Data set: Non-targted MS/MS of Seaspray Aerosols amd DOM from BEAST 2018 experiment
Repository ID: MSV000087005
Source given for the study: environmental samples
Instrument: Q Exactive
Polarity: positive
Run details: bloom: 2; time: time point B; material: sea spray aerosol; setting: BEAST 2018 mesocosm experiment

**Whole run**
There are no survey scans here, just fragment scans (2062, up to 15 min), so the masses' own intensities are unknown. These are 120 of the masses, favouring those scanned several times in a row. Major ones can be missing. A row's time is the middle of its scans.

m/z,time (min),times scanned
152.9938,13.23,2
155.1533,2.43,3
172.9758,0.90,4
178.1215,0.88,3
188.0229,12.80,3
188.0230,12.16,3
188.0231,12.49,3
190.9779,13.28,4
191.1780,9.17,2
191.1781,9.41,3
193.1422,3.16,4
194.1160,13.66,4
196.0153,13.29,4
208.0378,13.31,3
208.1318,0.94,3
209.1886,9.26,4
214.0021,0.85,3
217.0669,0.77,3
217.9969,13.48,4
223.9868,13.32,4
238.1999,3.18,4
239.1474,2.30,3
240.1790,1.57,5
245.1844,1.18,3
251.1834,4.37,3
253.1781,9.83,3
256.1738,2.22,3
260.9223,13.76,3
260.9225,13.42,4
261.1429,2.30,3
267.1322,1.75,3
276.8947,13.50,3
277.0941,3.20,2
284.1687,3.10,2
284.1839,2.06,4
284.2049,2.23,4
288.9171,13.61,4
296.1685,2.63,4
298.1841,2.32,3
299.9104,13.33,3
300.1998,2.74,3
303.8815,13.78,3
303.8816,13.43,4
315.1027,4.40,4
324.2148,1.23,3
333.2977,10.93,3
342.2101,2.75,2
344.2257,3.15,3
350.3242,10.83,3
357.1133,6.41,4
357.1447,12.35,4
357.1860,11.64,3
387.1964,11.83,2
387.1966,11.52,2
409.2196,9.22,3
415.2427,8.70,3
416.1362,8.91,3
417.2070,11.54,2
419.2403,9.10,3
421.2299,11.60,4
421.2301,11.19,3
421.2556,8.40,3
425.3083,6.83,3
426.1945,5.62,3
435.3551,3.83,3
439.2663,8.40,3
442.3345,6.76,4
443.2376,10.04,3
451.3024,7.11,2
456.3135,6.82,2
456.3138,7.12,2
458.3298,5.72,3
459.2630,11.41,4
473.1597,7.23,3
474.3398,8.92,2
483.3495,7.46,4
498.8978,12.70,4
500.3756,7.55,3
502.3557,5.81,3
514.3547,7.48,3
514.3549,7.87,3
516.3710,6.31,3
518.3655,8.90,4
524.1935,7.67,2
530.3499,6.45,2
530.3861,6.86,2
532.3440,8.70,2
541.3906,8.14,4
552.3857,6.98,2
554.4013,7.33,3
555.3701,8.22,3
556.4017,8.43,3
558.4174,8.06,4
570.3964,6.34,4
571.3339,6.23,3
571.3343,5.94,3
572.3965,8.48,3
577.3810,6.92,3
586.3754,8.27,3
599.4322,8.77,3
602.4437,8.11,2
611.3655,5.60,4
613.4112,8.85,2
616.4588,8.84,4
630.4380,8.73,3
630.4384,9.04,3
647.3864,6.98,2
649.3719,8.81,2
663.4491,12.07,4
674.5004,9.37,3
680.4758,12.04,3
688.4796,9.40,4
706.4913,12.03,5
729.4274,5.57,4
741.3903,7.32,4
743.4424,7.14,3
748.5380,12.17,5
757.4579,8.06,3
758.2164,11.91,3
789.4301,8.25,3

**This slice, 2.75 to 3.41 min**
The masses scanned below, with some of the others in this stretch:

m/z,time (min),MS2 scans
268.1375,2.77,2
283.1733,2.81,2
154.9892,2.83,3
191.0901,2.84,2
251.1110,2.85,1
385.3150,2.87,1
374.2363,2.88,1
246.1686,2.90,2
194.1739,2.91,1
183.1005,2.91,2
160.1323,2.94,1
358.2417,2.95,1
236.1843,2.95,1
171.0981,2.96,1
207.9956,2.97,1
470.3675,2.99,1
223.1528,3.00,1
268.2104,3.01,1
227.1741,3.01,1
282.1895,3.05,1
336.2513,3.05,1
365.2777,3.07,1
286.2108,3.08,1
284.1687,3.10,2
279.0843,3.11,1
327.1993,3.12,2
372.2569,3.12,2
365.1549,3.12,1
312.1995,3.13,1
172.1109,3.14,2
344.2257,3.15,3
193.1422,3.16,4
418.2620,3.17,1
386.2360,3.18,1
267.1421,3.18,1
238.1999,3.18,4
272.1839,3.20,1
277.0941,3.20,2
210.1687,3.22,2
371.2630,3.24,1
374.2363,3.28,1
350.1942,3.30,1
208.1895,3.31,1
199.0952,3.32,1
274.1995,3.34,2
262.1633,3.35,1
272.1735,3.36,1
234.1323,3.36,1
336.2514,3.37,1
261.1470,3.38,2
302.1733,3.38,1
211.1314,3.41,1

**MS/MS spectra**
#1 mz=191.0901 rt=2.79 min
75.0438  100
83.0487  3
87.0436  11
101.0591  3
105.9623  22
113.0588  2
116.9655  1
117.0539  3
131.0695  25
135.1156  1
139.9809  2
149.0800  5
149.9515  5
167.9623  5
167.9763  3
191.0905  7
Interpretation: Composition C8H15O5+; not identified further. May be an in-source fragment. Confidence 0.99.
Annotated peaks:
191.0905 precursor
149.0800 C6H13O4+ (C2H2O lost)
131.0695 C6H11O3+ (C2H4O2 lost)
87.0436 C4H7O2+
75.0438 C3H7O2+

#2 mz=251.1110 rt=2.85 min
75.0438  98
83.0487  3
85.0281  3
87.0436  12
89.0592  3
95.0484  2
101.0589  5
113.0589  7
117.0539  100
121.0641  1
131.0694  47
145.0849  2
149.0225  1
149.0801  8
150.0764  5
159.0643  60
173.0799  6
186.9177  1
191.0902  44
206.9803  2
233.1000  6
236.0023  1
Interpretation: Likely formula C10H18O7 ([M+H]+, ion C10H19O7+). Confidence 0.99. Likely class: Glycerolipids.
Candidates for C10H18O7 [M+H]+, with the chance of each:
0.08 [2-acetyloxy-3-(2,3-dihydroxypropoxy)propyl] acetate, CC(=O)OCC(COCC(O)CO)OC(C)=O
0.04 CC(=O)OCC(CO)OC(CO)COC(C)=O
0.03 [3-(3-acetyloxy-2-hydroxypropoxy)-2-hydroxypropyl] acetate, CC(=O)OCC(O)COCC(O)COC(C)=O
0.85 other
Annotated peaks:
233.1000 C10H17O6+ (H2O lost)
191.0902 C8H15O5+ (C2H4O2 lost)
173.0799 C8H13O4+ (C2H6O3 lost)
159.0643 C7H11O4+ (C3H8O3 lost)
149.0801 C6H13O4+
131.0694 C6H11O3+
117.0539 C5H9O3+
113.0589 C6H9O2+
101.0589 C5H9O2+
87.0436 C4H7O2+
75.0438 C3H7O2+

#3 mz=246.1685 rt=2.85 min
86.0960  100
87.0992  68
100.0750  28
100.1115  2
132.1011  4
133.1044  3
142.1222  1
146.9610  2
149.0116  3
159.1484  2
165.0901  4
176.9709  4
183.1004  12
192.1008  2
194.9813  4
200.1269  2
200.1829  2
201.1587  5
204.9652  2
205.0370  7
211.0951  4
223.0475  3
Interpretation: Ion formula probably C12H24NO4+. Confidence 0.59.
Annotated peaks:
183.1004 C10H15O3+
100.0750 C5H10NO+
86.0960 C5H12N+

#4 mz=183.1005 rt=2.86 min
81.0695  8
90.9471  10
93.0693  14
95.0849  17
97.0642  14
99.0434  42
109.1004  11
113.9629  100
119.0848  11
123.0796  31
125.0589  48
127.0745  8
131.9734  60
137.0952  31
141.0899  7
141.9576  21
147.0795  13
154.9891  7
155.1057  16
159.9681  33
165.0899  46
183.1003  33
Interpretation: Likely formula C10H14O3 ([M+H]+, ion C10H15O3+). Confidence 0.79.
Annotated peaks:
183.1003 precursor
165.0899 C10H13O2+ (H2O lost)
155.1057 C9H15O2+ (CO lost)
147.0795 C10H11O+ (2 H2O lost)
141.0899 C8H13O2+ (C2H2O lost)
137.0952 C9H13O+ (CH2O2 lost)
127.0745 C7H11O2+ (C3H4O lost)
125.0589 C7H9O2+ (C3H6O lost)
123.0796 C8H11O+ (C2H4O2 lost)
119.0848 C9H11+ (CH2O2 + H2O lost)
109.1004 C8H13+ (C2H2O3 lost)
99.0434 C5H7O2+ (C5H8O lost)
97.0642 C6H9O+ (C4H6O2 lost)
95.0849 C7H11+ (C3H4O3 lost)
93.0693 C7H9+ (C3H6O3 lost)
81.0695 C6H9+

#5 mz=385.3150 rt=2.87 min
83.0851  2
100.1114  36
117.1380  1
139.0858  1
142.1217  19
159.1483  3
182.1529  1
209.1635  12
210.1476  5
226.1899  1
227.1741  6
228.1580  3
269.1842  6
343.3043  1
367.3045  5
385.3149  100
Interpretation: Likely formula C20H40N4O3 ([M+H]+, ion C20H41N4O3+). Confidence 0.99. Likely class: Carboxylic acids and derivatives.
Candidates for C20H40N4O3 [M+H]+, with the chance of each:
0.19 CC(=O)NCCCCCCNC(=O)CCCCC(=O)NCCCCCCN (in silico)
0.81 other
Annotated peaks:
385.3149 precursor
367.3045 C20H39N4O2+ (H2O lost)
269.1842 C14H25N2O3+
228.1580 C12H22NO3+
227.1741 C12H23N2O2+
210.1476 C12H20NO2+
209.1635 C12H21N2O+
159.1483 C8H19N2O+
142.1217 C8H16NO+
100.1114 C6H14N+
83.0851 C6H11+

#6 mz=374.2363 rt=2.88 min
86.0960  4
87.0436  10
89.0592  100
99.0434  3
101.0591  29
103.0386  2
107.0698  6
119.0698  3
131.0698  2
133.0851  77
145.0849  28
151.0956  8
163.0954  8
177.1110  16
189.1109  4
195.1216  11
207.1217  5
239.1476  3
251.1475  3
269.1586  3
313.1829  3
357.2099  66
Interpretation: Likely formula C15H32O9 ([M+NH4]+, ion C15H36NO9+). Confidence 0.99. Likely class: Glycerolipids.
Annotated peaks:
357.2099 C15H33O9+ (NH3 lost)
195.1216 C8H19O5+
189.1109 C9H17O4+
177.1110 C8H17O4+
163.0954 C7H15O4+
151.0956 C6H15O4+
145.0849 C7H13O3+
133.0851 C6H13O3+
107.0698 C4H11O3+
101.0591 C5H9O2+
89.0592 C4H9O2+
87.0436 C4H7O2+

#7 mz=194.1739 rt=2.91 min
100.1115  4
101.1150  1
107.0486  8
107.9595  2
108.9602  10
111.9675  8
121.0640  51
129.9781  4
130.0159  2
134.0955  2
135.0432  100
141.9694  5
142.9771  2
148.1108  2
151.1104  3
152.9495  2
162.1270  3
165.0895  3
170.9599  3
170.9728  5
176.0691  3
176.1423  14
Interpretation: No annotation.

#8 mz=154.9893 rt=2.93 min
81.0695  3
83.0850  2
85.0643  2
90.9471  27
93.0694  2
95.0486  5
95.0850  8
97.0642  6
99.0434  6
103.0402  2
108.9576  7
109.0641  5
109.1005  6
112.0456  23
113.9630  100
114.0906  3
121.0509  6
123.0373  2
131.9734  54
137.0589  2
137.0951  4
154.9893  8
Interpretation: Reads as iron adduct ion (FeC4H7N2O+). Confidence 0.92.

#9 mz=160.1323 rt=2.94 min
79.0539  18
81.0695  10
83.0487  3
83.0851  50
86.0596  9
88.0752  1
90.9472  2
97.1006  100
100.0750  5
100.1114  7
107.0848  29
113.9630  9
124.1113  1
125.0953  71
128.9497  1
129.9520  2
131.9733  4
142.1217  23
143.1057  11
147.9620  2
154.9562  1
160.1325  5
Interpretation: Composition C8H18NO2+; not identified further. Confidence 1.00.
Annotated peaks:
160.1325 precursor
143.1057 C8H15O2+ (NH3 lost)
142.1217 C8H16NO+ (H2O lost)
125.0953 C8H13O+ (H2O + NH3 lost)
107.0848 C8H11+ (2 H2O + NH3 lost)
100.1114 C6H14N+ (C2H4O2 lost)
100.0750 C5H10NO+ (C3H8O lost)
97.1006 C7H13+ (CH5NO2 lost)
86.0596 C4H8NO+ (C4H10O lost)
83.0851 C6H11+ (C2H7NO2 lost)
81.0695 C6H9+
79.0539 C6H7+

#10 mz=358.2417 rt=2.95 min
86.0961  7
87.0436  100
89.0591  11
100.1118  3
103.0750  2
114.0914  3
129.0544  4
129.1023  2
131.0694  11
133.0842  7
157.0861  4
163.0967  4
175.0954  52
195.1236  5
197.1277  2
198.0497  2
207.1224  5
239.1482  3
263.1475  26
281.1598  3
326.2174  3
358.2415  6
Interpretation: Small ions: 131.0694 C6H11O3+, 89.0591 C4H9O2+, 87.0436 C4H7O2+, 86.0961 C5H12N+.

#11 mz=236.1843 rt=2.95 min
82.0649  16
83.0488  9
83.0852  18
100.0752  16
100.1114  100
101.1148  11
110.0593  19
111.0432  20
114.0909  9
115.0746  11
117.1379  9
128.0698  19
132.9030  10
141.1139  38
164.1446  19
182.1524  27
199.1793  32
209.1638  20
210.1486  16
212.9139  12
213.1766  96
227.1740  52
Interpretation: Neutral losses: 3 H2O to 182.1524. Small ions: 117.1379 C6H17N2+, 100.1114 C6H14N+.

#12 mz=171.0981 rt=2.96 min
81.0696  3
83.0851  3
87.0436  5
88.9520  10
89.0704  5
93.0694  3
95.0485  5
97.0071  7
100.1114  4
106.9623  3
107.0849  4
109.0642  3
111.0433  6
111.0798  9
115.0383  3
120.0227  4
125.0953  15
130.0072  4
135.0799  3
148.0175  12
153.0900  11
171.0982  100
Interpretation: Small ions: 111.0433 C6H7O2+, 95.0485 C6H7O+.

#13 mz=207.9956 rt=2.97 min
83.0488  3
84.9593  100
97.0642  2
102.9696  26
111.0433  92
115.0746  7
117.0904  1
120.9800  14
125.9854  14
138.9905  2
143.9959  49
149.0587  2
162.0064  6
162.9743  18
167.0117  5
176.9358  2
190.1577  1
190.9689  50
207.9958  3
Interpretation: Neutral losses: NH3 to 190.9689, CH3NO to 162.9743.

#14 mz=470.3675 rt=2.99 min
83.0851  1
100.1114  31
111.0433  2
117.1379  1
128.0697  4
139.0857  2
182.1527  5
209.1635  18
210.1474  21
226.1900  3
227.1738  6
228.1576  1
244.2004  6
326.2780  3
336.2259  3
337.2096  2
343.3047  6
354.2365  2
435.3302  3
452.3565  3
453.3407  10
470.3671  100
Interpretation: Likely formula C24H47N5O4 ([M+H]+, ion C24H48N5O4+). Confidence 0.99.
Annotated peaks:
470.3671 precursor
453.3407 C24H45N4O4+ (NH3 lost)
452.3565 C24H46N5O3+ (H2O lost)
435.3302 C24H43N4O3+ (H2O + NH3 lost)
354.2365 C18H32N3O4+
343.3047 C18H39N4O2+
326.2780 C18H36N3O2+
244.2004 C12H26N3O2+
228.1576 C12H22NO3+
227.1738 C12H23N2O2+
226.1900 C12H24N3O+
210.1474 C12H20NO2+
209.1635 C12H21N2O+
182.1527 C11H20NO+
139.0857 C7H11N2O+
128.0697 C6H10NO2+
117.1379 C6H17N2+
111.0433 C6H7O2+
100.1114 C6H14N+
83.0851 C6H11+

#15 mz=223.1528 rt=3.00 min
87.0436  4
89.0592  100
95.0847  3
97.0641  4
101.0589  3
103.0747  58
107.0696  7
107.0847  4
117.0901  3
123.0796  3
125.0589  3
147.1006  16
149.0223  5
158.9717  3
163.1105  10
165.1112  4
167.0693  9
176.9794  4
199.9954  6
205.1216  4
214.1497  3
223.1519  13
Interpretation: Likely formula C10H22O5 ([M+H]+, ion C10H23O5+). Confidence 0.95. Likely class: Organooxygen compounds.
Candidates for C10H22O5 [M+H]+, with the chance of each:
0.16 CC(O)COC(C)COCCOCCO (in silico)
0.08 2-[2-[2-(2-hydroxyethoxy)ethoxy]propoxy]propan-1-ol, CC(CO)OCC(C)OCCOCCO
0.03 CC(CO)OC(C)COCCOCCO (in silico)
0.73 other
Annotated peaks:
223.1519 precursor
147.1006 C7H15O3+ (C3H8O2 lost)
107.0696 C4H11O3+
103.0747 C5H11O2+
89.0592 C4H9O2+
87.0436 C4H7O2+

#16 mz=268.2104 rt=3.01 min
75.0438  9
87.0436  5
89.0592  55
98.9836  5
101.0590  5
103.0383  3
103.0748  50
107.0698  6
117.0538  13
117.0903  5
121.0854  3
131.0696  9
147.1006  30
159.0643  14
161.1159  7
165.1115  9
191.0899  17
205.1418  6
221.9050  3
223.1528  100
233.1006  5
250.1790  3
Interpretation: Likely formula C12H26O5 ([M+NH4]+, ion C12H30NO5+). Confidence 0.82. Likely class: Organooxygen compounds.
Annotated peaks:
223.1528 C10H23O5+ (C2H7N lost)
205.1418 C10H21O4+
165.1115 C7H17O4+
147.1006 C7H15O3+
131.0696 C6H11O3+
117.0903 C6H13O2+
117.0538 C5H9O3+
107.0698 C4H11O3+
103.0748 C5H11O2+
101.0590 C5H9O2+
89.0592 C4H9O2+
87.0436 C4H7O2+
75.0438 C3H7O2+

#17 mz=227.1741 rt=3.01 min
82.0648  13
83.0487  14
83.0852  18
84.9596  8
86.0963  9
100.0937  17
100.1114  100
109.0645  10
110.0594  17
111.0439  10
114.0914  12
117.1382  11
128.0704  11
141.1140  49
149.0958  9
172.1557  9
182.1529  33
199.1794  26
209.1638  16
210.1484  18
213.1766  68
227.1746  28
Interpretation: Tentatively 1,8-diazacyclotetradecane-2,7-dione, O=C1CCCCC(=O)NCCCCCCN1 (C12H22N2O2, [M+H]+). Confidence 0.54.
Candidates for C12H22N2O2 [M+H]+, with the chance of each:
0.54 1,8-diazacyclotetradecane-2,7-dione, O=C1CCCCC(=O)NCCCCCCN1
0.46 other
Annotated peaks:
227.1746 precursor
210.1484 C12H20NO2+ (NH3 lost)
209.1638 C12H21N2O+ (H2O lost)
199.1794 C11H23N2O+ (CO lost)
182.1529 C11H20NO+ (CH3NO lost)
149.0958 C10H13O+
128.0704 C6H10NO2+ (C6H13N lost)
117.1382 C6H17N2+
114.0914 C6H12NO+
111.0439 C6H7O2+
110.0594 C6H8NO+
109.0645 C7H9O+
100.1114 C6H14N+
86.0963 C5H12N+
83.0852 C6H11+
83.0487 C5H7O+
82.0648 C5H8N+

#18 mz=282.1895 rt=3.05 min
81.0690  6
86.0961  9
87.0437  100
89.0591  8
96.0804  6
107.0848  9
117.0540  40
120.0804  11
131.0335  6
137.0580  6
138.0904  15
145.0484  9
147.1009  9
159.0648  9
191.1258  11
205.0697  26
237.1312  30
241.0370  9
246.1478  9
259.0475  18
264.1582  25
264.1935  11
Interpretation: Likely formula C12H24O6 ([M+NH4]+, ion C12H28NO6+). Confidence 0.77.
Annotated peaks:
237.1312 C10H21O6+ (C2H7N lost)
191.1258 C9H19O4+ (C3H9NO2 lost)
147.1009 C7H15O3+
145.0484 C6H9O4+
137.0580 C8H9O2+
131.0335 C5H7O4+
117.0540 C5H9O3+
107.0848 C8H11+
89.0591 C4H9O2+
87.0437 C4H7O2+
81.0690 C6H9+

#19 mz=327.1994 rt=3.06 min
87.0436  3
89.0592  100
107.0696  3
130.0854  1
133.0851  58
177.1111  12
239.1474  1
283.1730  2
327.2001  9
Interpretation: C14H30O8, seen as [M+H]+; assigned to heptaethylene glycol, OCCOCCOCCOCCOCCOCCOCCO. Confidence 0.98. Likely class: Organooxygen compounds.
Candidates for C14H30O8 [M+H]+, with the chance of each:
0.98 heptaethylene glycol, OCCOCCOCCOCCOCCOCCOCCO
0.02 other
Annotated peaks:
327.2001 precursor
177.1111 C8H17O4+ (*CCOCCOCCOCCO)
133.0851 C6H13O3+ (*CCOCCOCCO)
89.0592 C4H9O2+ (*CCOCCO)

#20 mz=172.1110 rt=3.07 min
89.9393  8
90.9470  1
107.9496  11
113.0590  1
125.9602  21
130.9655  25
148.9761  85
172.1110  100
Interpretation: Likely inorganic or metal-containing ion. Confidence 0.80.

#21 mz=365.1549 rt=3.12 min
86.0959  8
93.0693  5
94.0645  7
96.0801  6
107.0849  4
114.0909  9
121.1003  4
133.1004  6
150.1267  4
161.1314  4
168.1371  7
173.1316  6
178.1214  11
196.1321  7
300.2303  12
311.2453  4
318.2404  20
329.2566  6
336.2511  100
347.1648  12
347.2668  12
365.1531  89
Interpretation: Comes out with scan 19, and together they fit one molecule, C14H30O8, as [M+H]+ there and [M+K]+ here. That would make the ion C14H30KO8+.

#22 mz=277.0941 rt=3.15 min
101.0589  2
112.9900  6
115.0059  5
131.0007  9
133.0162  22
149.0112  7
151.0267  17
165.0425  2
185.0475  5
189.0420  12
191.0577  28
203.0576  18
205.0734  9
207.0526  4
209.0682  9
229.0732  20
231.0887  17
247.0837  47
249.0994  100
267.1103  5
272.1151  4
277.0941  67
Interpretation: Reads as calcium adduct ion (CaC10H21O6+). Confidence 0.95.

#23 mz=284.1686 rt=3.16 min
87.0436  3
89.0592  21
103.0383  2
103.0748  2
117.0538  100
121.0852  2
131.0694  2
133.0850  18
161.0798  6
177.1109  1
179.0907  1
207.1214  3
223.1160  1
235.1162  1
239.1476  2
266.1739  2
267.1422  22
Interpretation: Tentatively COC(=O)COCCOCCOCCOCCO (C11H22O7, [M+NH4]+). Confidence 0.69. Likely class: Carboxylic acids and derivatives.
Candidates for C11H22O7 [M+NH4]+, with the chance of each:
0.69 COC(=O)COCCOCCOCCOCCO
0.31 other
Annotated peaks:
267.1422 C11H23O7+ (NH3 lost)
133.0850 C6H13O3+
117.0538 C5H9O3+
89.0592 C4H9O2+

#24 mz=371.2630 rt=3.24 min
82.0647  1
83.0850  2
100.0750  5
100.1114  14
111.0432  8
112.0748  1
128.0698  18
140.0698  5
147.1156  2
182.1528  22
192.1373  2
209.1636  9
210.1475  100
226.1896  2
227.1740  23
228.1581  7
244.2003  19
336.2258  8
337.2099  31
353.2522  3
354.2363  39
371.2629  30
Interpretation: Likely N'-[6-[(6-amino-6-oxohexanoyl)amino]hexyl]hexanediamide, NC(=O)CCCCC(=O)NCCCCCCNC(=O)CCCCC(N)=O (C18H34N4O4, [M+H]+). Confidence 0.76.
Candidates for C18H34N4O4 [M+H]+, with the chance of each:
0.76 N'-[6-[(6-amino-6-oxohexanoyl)amino]hexyl]hexanediamide, NC(=O)CCCCC(=O)NCCCCCCNC(=O)CCCCC(N)=O
0.24 other
Annotated peaks:
371.2629 precursor
354.2363 C18H32N3O4+ (NH3 lost)
336.2258 C18H30N3O3+ (H2O + NH3 lost)
244.2003 C12H26N3O2+ (*NCCCCCCNC(=O)CCCCC(N)=O)
228.1581 C12H22NO3+
227.1740 C12H23N2O2+ (*CCCCCCNC(=O)CCCCC(N)=O)
210.1475 C12H20NO2+
209.1636 C12H21N2O+
182.1528 C11H20NO+
140.0698 C7H10NO2+
128.0698 C6H10NO2+ (*C(=O)CCCCC(N)=O)
111.0432 C6H7O2+
100.1114 C6H14N+
100.0750 C5H10NO+ (*CCCCC(N)=O)

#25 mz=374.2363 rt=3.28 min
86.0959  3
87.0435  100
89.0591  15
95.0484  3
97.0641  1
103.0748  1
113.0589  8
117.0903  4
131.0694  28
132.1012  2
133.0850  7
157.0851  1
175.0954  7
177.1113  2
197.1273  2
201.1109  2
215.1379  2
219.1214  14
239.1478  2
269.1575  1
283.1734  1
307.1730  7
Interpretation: Ion formula probably C15H36NO9+. Confidence 0.66.
Candidates for C15H32O9 [M+NH4]+, with the chance of each:
0.41 COC(O)COCCOCCOCCOCCOCCOCCO
0.59 other
Annotated peaks:
307.1730 C14H27O7+
175.0954 C8H15O4+
133.0850 C6H13O3+
131.0694 C6H11O3+
113.0589 C6H9O2+
89.0591 C4H9O2+
87.0435 C4H7O2+

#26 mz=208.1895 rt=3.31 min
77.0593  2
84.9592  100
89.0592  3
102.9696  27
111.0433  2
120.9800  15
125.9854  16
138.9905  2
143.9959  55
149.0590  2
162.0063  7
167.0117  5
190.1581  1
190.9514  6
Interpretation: Ion formula probably C10H26NO3+. This spectrum alone may not be enough to confirm it. Some main peaks are unassigned, so the spectrum may be mixed.

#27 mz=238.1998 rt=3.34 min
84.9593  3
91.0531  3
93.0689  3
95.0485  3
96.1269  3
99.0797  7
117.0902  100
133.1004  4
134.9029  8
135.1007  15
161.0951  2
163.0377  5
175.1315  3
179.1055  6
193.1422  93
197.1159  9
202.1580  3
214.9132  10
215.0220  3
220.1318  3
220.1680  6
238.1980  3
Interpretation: Ion formula probably C11H28NO4+. Confidence 0.67. Likely class: Organooxygen compounds.
Candidates for C11H24O4 [M+NH4]+, with the chance of each:
0.12 1-[1-(1-ethoxypropan-2-yloxy)propan-2-yloxy]propan-2-ol, CCOCC(C)OCC(C)OCC(C)O
0.05 3-[3-(3-ethoxypropoxy)propoxy]propan-1-ol, CCOCCCOCCCOCCCO
0.83 other
Annotated peaks:
238.1980 precursor
193.1422 C9H21O4+ (C2H7N lost)
135.1007 C6H15O3+
117.0902 C6H13O2+
99.0797 C6H11O+

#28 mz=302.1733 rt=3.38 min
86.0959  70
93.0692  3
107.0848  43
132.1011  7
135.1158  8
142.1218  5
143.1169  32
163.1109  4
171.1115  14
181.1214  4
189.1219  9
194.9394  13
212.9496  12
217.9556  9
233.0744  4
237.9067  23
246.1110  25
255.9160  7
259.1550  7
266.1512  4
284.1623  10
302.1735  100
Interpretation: Neutral losses: H2O to 284.1623, C4H8 to 246.1110. Small ions: 163.1109 C11H15O+, 143.1169 C7H15N2O+, 142.1218 C8H16NO+, 135.1158 C10H15+, 132.1011 C6H14NO2+, 107.0848 C8H11+, 86.0959 C5H12N+. Commonly read as 86.0959 (leucine or isoleucine immonium), though other structures fit.

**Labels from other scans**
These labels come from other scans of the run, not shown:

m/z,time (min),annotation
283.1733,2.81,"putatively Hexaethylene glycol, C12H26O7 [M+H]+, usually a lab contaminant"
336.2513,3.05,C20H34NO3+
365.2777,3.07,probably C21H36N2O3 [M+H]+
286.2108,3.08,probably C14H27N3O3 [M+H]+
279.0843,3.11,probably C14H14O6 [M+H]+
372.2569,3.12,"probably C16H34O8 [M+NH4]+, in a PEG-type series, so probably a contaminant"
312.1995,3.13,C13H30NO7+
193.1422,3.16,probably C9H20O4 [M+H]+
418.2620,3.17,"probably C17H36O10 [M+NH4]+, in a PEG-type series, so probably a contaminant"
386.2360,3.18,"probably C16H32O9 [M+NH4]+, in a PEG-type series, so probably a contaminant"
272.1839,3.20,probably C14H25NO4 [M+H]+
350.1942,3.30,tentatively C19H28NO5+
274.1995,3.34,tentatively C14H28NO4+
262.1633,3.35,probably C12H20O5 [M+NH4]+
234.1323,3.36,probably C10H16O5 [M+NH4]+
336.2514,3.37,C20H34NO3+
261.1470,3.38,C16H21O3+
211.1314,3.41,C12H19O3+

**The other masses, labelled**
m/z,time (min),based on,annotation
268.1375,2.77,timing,probably [M+NH4]+ of the molecule that gives 251.1110 (C10H18O7)
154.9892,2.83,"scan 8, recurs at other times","probably an iron adduct ion (perhaps background, or a peak's tail)"
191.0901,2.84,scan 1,C8H15O5+
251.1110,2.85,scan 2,probably C10H18O7 [M+H]+
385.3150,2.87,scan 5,probably C20H40N4O3 [M+H]+
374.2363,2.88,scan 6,"probably C15H32O9 [M+NH4]+, in a PEG-type series, so probably a contaminant"
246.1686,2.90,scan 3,tentatively C12H24NO4+
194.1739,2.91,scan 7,not assigned
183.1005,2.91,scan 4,probably C10H14O3 [M+H]+
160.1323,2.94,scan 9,C8H18NO2+
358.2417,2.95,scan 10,not assigned
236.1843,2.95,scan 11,not assigned
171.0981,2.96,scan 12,not assigned
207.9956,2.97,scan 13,not assigned
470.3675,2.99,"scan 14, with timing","probably [2M+NH4]+ of the molecule that gives 227.1741 (tentatively 1,8-diazacyclotetradecane-2,7-dione), usually a lab contaminant"
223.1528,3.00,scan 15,probably C10H22O5 [M+H]+
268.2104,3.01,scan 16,probably C12H26O5 [M+NH4]+
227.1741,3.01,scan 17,"tentatively 1,8-diazacyclotetradecane-2,7-dione, C12H22N2O2 [M+H]+, usually a lab contaminant"
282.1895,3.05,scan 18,probably C12H24O6 [M+NH4]+
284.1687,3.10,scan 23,"tentatively COC(=O)COCCOCCOCCOCCO, C11H22O7 [M+NH4]+, usually a lab contaminant"
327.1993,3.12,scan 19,"heptaethylene glycol, C14H30O8 [M+H]+, usually a lab contaminant"
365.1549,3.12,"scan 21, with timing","probably [M+K]+ of the molecule that gives 327.1993 (heptaethylene glycol), usually a lab contaminant"
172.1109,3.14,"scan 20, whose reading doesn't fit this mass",not assigned
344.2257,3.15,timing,"probably [M+NH4]+ of the molecule that gives 327.1993 (heptaethylene glycol), usually a lab contaminant"
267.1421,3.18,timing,"probably [M+H]+ of the molecule that gives 284.1687 (tentatively COC(=O)COCCOCCOCCOCCO), usually a lab contaminant"
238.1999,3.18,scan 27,tentatively C11H28NO4+
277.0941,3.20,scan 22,probably a calcium adduct ion
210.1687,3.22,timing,probably [M+NH4]+ of the molecule that gives 193.1422 (C9H20O4)
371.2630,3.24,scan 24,"likely N'-[6-[(6-amino-6-oxohexanoyl)amino]hexyl]hexanediamide, C18H34N4O4 [M+H]+, usually a lab contaminant"
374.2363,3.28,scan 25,"tentatively C15H36NO9+, in a PEG-type series, so probably a contaminant"
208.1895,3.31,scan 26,tentatively C10H26NO3+ (the spectrum may be mixed)
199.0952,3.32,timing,probably [M+H-H2O]+ of the molecule that gives 234.1323 (C10H16O5)
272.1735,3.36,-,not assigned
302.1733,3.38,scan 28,not assigned

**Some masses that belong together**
- At 2.85 min, 2 masses probably come from one molecule, C10H18O7: 251.1110 [M+H]+ and 268.1375 [M+NH4]+.
- At 3.01 min, 2 masses probably come from one molecule, tentatively 1,8-diazacyclotetradecane-2,7-dione (C12H22N2O2), usually a lab contaminant: 227.1741 [M+H]+ and 470.3675 [2M+NH4]+.
- At 3.10 min, 2 masses probably come from one molecule, tentatively COC(=O)COCCOCCOCCOCCO (C11H22O7), usually a lab contaminant: 284.1687 [M+NH4]+ and 267.1421 [M+H]+.
- At 3.12 min, 3 masses probably come from one molecule, heptaethylene glycol (C14H30O8), usually a lab contaminant: 327.1993 [M+H]+, 344.2257 [M+NH4]+ and 365.1549 [M+K]+.
- At 3.16 min, 2 masses probably come from one molecule, C9H20O4: 193.1422 [M+H]+ and 210.1687 [M+NH4]+.
- At 3.36 min, 2 masses probably come from one molecule, C10H16O5: 234.1323 [M+NH4]+ and 199.0952 [M+H-H2O]+.